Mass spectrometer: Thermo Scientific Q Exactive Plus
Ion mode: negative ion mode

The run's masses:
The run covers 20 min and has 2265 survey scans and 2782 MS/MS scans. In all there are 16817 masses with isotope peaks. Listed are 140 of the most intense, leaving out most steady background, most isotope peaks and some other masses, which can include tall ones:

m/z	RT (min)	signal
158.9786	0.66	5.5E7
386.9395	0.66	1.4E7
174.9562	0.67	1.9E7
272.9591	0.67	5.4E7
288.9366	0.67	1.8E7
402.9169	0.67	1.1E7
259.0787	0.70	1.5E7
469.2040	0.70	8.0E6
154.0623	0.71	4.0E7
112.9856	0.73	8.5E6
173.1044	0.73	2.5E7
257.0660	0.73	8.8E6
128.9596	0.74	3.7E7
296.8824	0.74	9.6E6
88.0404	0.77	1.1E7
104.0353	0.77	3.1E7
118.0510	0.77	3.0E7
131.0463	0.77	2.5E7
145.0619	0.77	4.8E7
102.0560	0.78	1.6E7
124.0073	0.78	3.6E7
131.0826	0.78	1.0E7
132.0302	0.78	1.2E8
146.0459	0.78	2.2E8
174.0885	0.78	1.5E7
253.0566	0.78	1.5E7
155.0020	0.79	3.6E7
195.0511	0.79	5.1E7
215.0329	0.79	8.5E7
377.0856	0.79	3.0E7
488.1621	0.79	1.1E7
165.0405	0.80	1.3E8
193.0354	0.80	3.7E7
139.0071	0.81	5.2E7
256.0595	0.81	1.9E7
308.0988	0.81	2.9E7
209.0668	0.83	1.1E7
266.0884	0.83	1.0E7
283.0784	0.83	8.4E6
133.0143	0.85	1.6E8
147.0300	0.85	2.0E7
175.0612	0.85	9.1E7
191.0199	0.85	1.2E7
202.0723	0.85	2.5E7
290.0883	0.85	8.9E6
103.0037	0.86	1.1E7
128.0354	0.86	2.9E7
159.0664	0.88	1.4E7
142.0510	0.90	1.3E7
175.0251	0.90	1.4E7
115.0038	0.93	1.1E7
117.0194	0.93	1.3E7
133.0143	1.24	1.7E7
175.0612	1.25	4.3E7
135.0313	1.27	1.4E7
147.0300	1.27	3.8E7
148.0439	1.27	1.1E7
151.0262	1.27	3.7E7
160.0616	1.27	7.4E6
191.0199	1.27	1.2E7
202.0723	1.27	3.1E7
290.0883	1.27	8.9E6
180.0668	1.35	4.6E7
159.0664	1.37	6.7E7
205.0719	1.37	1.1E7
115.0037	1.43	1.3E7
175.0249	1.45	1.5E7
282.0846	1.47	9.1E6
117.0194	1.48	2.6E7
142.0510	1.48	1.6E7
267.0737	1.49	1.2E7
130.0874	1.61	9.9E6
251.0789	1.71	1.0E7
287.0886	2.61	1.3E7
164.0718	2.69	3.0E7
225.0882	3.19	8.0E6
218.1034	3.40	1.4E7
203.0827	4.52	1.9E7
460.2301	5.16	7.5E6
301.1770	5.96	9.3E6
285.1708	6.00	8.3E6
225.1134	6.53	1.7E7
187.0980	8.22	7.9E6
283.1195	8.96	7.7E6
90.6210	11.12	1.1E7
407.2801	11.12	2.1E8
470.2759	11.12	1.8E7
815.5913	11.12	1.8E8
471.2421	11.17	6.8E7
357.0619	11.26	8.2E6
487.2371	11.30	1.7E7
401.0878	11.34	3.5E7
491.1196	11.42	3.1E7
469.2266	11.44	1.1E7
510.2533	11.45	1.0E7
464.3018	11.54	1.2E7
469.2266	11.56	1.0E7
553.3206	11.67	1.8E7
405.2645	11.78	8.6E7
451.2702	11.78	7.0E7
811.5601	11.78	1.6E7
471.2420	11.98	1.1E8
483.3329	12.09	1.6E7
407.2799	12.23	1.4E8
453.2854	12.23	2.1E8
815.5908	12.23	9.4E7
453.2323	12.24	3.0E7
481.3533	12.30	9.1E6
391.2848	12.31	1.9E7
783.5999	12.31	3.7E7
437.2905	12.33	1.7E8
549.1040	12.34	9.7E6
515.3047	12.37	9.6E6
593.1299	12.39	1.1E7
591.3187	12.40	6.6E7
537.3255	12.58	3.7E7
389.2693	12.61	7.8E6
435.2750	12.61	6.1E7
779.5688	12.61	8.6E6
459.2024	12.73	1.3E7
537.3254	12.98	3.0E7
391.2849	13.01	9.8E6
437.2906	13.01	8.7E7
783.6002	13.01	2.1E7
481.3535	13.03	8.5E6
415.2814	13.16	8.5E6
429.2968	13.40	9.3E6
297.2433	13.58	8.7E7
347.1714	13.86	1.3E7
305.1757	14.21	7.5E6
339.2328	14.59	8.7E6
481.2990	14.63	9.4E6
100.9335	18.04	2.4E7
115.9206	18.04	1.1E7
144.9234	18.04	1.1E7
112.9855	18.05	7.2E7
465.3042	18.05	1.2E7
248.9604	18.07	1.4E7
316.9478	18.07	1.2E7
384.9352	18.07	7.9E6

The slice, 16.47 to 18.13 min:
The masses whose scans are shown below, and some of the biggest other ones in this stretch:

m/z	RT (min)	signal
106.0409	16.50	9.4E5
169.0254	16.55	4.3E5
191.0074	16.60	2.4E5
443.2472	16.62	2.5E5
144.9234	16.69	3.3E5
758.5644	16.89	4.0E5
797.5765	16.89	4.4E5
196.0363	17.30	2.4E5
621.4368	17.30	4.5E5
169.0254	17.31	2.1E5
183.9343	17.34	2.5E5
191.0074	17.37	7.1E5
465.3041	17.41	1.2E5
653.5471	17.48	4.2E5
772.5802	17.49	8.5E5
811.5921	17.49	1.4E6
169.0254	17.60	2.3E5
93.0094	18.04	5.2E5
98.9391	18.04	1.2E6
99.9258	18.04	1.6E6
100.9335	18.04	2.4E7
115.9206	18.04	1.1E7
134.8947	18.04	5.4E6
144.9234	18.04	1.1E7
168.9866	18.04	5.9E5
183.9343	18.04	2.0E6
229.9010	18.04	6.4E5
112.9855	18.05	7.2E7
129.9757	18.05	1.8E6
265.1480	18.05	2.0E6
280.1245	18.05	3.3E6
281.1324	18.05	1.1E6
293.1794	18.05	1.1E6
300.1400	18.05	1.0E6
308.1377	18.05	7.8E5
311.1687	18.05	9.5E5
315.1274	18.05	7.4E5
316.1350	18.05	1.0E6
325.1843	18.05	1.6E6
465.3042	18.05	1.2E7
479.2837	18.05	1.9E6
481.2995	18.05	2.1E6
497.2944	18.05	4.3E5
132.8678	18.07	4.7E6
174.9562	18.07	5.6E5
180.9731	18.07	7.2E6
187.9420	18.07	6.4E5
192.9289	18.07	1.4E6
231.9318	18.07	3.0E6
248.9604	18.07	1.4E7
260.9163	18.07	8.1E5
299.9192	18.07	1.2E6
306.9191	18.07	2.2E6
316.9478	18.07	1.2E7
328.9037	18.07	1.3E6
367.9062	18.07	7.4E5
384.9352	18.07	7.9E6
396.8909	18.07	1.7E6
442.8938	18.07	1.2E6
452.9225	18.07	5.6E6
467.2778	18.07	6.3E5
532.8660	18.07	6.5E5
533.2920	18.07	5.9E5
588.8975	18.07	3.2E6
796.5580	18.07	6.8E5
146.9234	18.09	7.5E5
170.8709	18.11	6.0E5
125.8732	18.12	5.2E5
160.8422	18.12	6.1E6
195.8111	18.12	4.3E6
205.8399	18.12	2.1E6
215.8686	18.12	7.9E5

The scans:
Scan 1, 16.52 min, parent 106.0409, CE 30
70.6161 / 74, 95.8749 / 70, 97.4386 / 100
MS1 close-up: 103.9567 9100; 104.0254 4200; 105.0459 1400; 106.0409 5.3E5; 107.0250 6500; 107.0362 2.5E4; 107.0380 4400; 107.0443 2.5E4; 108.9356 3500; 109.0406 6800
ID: Ion formula probably C5H4N3-. A better scan would help confirm this. Some main peaks are unassigned, so the spectrum may be mixed.

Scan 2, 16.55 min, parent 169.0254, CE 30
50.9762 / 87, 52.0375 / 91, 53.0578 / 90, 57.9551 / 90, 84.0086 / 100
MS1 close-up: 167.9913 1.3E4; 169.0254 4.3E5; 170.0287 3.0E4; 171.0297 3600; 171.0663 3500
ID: Ion formula probably C6H5N2O4-. Some main peaks are unassigned, so the spectrum may be mixed.

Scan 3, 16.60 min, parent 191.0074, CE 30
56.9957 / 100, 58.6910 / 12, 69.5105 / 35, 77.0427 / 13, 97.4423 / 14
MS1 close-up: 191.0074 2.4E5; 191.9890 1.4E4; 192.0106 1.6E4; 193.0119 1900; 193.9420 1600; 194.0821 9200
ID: Ion formula probably C6H4N2NaO4-. Another ion of the same compound would help confirm this.

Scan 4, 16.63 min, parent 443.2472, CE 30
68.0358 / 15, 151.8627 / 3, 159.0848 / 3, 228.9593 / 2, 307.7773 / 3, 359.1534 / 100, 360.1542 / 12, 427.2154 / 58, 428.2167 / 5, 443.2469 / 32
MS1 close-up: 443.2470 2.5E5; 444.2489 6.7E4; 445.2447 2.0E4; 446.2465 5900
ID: Formula candidates: C23H39O6S-, score 0.40.

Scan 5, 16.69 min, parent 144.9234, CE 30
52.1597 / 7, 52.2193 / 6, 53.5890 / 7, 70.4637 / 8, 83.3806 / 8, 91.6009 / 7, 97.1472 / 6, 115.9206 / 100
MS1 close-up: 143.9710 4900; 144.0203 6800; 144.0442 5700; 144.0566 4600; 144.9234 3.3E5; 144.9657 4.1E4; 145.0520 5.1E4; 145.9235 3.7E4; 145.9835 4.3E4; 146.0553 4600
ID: Reads as inorganic or metal-containing ion. A better scan would help confirm this.

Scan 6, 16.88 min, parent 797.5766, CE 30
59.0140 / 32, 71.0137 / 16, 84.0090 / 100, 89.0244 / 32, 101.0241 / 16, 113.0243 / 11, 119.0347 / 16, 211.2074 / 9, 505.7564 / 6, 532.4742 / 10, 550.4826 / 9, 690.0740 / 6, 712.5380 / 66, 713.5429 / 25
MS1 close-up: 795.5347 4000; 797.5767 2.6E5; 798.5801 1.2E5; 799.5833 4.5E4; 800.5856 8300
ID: No confident match or formula.

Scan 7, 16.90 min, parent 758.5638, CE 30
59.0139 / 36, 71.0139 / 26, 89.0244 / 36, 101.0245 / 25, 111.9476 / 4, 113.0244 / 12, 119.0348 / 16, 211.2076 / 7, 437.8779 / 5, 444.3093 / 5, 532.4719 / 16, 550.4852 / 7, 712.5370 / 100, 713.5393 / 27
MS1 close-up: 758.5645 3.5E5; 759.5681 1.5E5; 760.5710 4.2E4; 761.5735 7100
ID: Not annotated.

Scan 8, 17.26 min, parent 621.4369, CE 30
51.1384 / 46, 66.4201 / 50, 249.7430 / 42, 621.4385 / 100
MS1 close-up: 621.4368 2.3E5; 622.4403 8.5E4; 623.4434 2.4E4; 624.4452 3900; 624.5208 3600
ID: Ion formula probably C36H61O8-. A better scan would help confirm this. Some main peaks are unassigned, so the spectrum may be mixed.

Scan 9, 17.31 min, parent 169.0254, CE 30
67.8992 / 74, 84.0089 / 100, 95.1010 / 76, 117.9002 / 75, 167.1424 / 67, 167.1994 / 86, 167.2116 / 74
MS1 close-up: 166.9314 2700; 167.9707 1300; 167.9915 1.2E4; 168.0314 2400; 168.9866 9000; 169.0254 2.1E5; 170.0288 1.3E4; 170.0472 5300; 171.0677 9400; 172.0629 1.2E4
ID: Ion formula probably C6H5N2O4-. Some main peaks are unassigned, so the spectrum may be mixed.

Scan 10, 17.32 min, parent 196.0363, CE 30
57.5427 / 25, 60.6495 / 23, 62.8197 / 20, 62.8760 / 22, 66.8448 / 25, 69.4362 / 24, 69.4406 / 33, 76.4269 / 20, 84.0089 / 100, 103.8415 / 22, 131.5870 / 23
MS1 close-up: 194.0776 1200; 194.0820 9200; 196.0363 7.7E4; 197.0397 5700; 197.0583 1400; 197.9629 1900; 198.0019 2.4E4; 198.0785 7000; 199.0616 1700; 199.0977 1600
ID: Ion formula probably C7H6N3O4-. A better scan would help confirm this. Some main peaks are unassigned, so the spectrum may be mixed.

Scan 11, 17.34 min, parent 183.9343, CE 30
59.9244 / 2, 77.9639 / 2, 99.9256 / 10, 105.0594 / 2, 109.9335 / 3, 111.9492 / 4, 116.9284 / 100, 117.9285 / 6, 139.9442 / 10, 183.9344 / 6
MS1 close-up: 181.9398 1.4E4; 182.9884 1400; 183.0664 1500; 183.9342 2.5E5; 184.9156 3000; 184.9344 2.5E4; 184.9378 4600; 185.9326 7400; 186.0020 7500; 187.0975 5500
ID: Reads as inorganic or metal-containing ion.

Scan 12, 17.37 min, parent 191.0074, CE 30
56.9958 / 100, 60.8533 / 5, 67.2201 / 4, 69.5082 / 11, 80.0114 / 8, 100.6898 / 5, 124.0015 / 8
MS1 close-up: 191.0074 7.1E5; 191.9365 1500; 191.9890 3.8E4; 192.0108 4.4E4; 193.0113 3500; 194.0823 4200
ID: Ion formula probably C6H4N2NaO4-. Another ion of the same compound would help confirm this.

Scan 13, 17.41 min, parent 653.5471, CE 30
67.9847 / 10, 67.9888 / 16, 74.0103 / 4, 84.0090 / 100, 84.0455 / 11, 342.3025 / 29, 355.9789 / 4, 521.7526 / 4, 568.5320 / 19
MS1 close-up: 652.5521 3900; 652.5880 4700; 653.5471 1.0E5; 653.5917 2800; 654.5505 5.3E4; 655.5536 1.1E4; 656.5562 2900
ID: Formula candidates: C38H73N2O6-, score 0.42.

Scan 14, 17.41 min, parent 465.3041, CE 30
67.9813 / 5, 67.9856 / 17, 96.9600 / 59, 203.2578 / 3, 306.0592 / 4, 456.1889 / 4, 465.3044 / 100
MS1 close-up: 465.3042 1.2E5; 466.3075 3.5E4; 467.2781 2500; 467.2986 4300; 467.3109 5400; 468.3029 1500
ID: Formula candidates: C27H45O4S-, score 0.23.

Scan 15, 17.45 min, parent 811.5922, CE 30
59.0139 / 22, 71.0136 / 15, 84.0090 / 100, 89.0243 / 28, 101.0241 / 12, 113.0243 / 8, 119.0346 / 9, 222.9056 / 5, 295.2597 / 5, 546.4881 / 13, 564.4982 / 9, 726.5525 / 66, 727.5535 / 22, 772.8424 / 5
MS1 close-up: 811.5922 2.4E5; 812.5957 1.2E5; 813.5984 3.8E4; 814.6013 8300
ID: No confident match or formula.

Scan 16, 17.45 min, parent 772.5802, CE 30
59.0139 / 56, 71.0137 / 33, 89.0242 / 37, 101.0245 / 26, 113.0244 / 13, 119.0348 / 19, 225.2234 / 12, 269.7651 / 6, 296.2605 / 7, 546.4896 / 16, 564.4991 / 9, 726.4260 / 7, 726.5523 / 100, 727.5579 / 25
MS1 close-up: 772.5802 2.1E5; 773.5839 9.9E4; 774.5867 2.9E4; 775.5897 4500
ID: Unassigned.

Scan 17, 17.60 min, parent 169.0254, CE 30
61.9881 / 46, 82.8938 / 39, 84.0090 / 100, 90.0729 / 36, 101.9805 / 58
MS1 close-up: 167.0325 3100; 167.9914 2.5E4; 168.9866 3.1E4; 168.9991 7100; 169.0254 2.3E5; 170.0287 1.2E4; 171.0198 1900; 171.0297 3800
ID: The ion is C6H5N2O4-.
Peaks: 84.0090 C3H2NO2- (loss of C3H3NO2)

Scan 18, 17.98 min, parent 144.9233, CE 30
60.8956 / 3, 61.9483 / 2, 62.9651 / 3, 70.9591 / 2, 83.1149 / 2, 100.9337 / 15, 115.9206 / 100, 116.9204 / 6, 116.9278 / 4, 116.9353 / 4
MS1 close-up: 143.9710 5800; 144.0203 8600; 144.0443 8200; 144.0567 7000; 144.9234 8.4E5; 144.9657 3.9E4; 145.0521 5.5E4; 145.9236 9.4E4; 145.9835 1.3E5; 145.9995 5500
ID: Reads as inorganic or metal-containing ion.

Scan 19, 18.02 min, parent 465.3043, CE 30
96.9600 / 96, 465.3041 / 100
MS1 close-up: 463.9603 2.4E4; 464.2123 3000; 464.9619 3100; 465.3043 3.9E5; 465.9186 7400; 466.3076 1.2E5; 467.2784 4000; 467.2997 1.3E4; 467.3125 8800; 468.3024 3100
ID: Likely cholesterol sulfate, CC(C)CCCC(C)C1CCC2C3CC=C4CC(OS(=O)(=O)O)CCC4(C)C3CCC12C or a close isomer (C27H46O4S, [M-H]-). Likely class: Steroids and steroid derivatives. A better scan would help confirm this.
Peaks: 96.9600 HO4S-; 465.3041 C27H45O4S- precursor
Structure candidates for C27H46O4S [M-H]-, most likely first: cholesterol sulfate, CC(C)CCCC(C)C1CCC2C3CC=C4CC(OS(=O)(=O)O)CCC4(C)C3CCC12C, p=0.46; none of these, p=0.54

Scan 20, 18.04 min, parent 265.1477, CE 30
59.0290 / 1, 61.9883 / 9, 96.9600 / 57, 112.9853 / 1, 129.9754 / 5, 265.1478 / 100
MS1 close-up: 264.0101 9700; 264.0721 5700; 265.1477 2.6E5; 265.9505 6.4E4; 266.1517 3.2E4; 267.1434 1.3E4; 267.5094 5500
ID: The ion is C12H25O4S-. Likely class: Organic sulfuric acids and derivatives.
Peaks: 96.9600 HO4S-; 265.1478 C12H25O4S- precursor

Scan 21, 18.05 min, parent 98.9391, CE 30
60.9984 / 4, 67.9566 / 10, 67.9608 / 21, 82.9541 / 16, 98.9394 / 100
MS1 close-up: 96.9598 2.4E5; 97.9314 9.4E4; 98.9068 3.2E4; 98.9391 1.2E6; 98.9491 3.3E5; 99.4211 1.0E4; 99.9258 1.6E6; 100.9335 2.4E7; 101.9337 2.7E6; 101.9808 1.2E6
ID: Reads as inorganic or metal-containing ion.

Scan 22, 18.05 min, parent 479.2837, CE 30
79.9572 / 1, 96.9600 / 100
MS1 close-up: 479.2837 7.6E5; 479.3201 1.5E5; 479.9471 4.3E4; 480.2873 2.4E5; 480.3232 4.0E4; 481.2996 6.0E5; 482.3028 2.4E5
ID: Likely formula C27H44O5S ([M-H]-, ion C27H43O5S-).
Peaks: 96.9600 HO4S-
Structure candidates for C27H44O5S [M-H]-, most likely first: CC(C)CCCC(C)C1CCC2C3C(=O)C=C4CC(OS(=O)(=O)O)CCC4(C)C3CCC12C, p=0.14; CC(CCCC(C)C1CCC2C3=CCC4CC(=O)CCC4(C)C3CCC21C)COS(=O)(=O)O, p=0.06; C=C1CCC(O)CC1=CC=C1CCCC2(C)C1CCC2C(C)CCCC(C)(C)OS(=O)(=O)O, p=0.06; none of these, p=0.74

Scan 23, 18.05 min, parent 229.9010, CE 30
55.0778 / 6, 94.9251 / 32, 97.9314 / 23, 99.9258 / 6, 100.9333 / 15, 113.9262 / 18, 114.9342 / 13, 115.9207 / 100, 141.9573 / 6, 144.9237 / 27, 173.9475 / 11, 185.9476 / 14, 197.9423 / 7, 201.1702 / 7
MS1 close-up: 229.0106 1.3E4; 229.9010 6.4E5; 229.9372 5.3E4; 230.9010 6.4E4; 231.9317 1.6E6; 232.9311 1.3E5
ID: Reads as inorganic or metal-containing ion.

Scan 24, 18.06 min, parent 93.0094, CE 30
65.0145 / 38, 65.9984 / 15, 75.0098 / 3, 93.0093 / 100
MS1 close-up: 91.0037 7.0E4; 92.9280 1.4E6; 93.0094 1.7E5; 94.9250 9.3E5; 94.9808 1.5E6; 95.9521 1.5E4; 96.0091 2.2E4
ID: Likely formula C4H2N2O ([M-H]-, ion C4HN2O-).
Peaks: 65.0145 C3HN2- (loss of CO); 65.9984 C3NO- (loss of HCN); 93.0093 C4HN2O- precursor

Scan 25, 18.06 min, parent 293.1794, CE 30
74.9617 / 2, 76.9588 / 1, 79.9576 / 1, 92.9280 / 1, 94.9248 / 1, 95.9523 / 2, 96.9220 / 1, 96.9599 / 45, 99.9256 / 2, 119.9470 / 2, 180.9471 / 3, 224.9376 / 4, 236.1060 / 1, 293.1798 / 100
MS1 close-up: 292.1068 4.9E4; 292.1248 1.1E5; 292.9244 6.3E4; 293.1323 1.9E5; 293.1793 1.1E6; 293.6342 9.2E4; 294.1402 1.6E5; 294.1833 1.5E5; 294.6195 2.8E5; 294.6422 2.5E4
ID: Tentatively Myristyl sulfate, CCCCCCCCCCCCCCOS(=O)(=O)O or a related isomer (C14H30O4S, [M-H]-). Likely class: Organic sulfuric acids and derivatives. A better scan would help confirm this.
Peaks: 96.9599 HO4S-; 293.1798 C14H29O4S- precursor

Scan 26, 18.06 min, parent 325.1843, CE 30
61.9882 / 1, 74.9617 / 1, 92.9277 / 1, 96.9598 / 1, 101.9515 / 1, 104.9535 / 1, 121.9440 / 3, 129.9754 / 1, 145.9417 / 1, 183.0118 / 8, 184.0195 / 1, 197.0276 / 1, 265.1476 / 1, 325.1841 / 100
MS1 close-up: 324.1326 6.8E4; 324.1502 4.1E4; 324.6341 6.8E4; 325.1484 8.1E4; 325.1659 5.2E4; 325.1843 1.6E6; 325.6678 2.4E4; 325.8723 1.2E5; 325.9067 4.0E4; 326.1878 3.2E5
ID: The ion is C18H29O3S-.

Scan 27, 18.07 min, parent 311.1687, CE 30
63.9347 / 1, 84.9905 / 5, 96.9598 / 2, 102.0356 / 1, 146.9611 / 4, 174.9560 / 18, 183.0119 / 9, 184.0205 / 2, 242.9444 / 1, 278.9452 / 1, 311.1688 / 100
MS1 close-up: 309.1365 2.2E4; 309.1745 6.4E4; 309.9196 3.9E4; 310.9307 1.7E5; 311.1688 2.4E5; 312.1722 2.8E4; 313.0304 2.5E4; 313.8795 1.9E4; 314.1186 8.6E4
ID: The ion is C17H27O3S-. A better scan would help confirm this.

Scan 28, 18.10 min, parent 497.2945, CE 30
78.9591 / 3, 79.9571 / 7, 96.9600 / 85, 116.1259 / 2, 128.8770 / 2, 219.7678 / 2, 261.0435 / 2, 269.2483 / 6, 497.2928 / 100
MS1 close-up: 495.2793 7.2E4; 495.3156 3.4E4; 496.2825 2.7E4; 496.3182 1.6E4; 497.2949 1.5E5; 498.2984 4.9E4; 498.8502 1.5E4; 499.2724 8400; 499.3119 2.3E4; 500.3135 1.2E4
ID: Likely formula C27H46O6S ([M-H]-, ion C27H45O6S-). Likely class: Steroids and steroid derivatives.
Peaks: 96.9600 HO4S-; 269.2483 C17H33O2-; 497.2928 C27H45O6S- precursor
Structure candidates for C27H46O6S [M-H]-, most likely first: C=C(C)CCCC(COS(=O)(=O)O)C1CCC2C3CCC4C(O)C(O)CCC4(C)C3CCC12C, p=0.14; CC(C)C(CCC(C)C1CCC2C3C(O)C=C4CC(O)CCC4(C)C3CCC12C)OS(=O)(=O)O (in silico), p=0.03; none of these, p=0.83

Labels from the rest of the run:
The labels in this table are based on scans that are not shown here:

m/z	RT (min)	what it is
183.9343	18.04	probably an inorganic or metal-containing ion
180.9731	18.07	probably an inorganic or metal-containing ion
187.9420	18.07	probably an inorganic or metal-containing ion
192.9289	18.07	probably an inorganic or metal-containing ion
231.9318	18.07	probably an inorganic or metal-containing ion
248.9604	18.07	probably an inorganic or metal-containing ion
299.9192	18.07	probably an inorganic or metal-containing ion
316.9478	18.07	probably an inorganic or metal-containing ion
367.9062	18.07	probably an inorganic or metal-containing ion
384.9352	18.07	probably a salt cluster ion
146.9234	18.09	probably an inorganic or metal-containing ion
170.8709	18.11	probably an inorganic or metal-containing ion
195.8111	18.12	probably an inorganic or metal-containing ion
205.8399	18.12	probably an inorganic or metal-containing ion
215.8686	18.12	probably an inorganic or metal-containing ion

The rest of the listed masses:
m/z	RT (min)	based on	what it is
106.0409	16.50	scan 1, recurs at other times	tentatively C5H4N3- (the spectrum may be mixed) (perhaps background, or a peak's tail)
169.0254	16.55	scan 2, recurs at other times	tentatively C6H5N2O4- (the spectrum may be mixed) (perhaps background, or a peak's tail)
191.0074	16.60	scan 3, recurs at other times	tentatively C6H4N2NaO4- (perhaps background, or a peak's tail)
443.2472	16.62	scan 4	unknown
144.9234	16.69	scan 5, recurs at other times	probably an inorganic or metal-containing ion (perhaps background, or a peak's tail)
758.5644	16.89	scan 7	unknown
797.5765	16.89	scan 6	unknown
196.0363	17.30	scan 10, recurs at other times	tentatively C7H6N3O4- (the spectrum may be mixed) (perhaps background, or a peak's tail)
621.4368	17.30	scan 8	tentatively C36H61O8- (the spectrum may be mixed)
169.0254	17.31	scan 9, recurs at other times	tentatively C6H5N2O4- (the spectrum may be mixed) (perhaps background, or a peak's tail)
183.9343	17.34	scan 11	probably an inorganic or metal-containing ion
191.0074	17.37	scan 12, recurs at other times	tentatively C6H4N2NaO4- (perhaps background, or a peak's tail)
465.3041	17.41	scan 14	unknown
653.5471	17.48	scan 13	unknown
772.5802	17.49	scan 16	unknown
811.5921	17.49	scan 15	unknown
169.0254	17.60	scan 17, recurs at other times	C6H5N2O4- (perhaps background, or a peak's tail)
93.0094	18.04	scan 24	probably C4H2N2O [M-H]-
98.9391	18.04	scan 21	probably an inorganic or metal-containing ion
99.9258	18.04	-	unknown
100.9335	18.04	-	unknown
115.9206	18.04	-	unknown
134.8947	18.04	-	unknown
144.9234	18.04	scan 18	probably an inorganic or metal-containing ion
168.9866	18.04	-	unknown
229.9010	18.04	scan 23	probably an inorganic or metal-containing ion
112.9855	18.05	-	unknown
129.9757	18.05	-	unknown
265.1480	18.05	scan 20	C12H25O4S-
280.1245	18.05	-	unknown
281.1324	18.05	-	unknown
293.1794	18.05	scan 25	tentatively Myristyl sulfate or an isomer, C14H30O4S [M-H]-, usually a lab contaminant
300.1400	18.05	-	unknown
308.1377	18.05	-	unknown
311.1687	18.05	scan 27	probably C17H27O3S-
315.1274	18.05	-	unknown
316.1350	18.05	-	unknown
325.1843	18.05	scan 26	probably C18H29O3S-
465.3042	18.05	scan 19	likely cholesterol sulfate or an isomer, C27H46O4S [M-H]-
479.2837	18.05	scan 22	probably C27H44O5S [M-H]-
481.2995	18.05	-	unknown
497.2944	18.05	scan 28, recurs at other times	probably C27H46O6S [M-H]- (perhaps background, or a peak's tail)
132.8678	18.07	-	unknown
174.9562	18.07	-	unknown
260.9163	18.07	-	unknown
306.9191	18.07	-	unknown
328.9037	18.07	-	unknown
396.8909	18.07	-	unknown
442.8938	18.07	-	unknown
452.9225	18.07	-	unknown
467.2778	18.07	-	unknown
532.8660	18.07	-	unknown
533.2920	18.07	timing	probably [M-H+HCOONa]- of the molecule that gives 465.3042 (likely cholesterol sulfate or an isomer)
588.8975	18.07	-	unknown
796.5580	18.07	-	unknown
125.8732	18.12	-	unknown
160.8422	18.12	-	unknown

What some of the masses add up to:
- At 18.05 min, 2 masses probably come from one molecule, likely cholesterol sulfate or an isomer (C27H46O4S): 465.3042 [M-H]- and 533.2920 [M-H+HCOONa]-.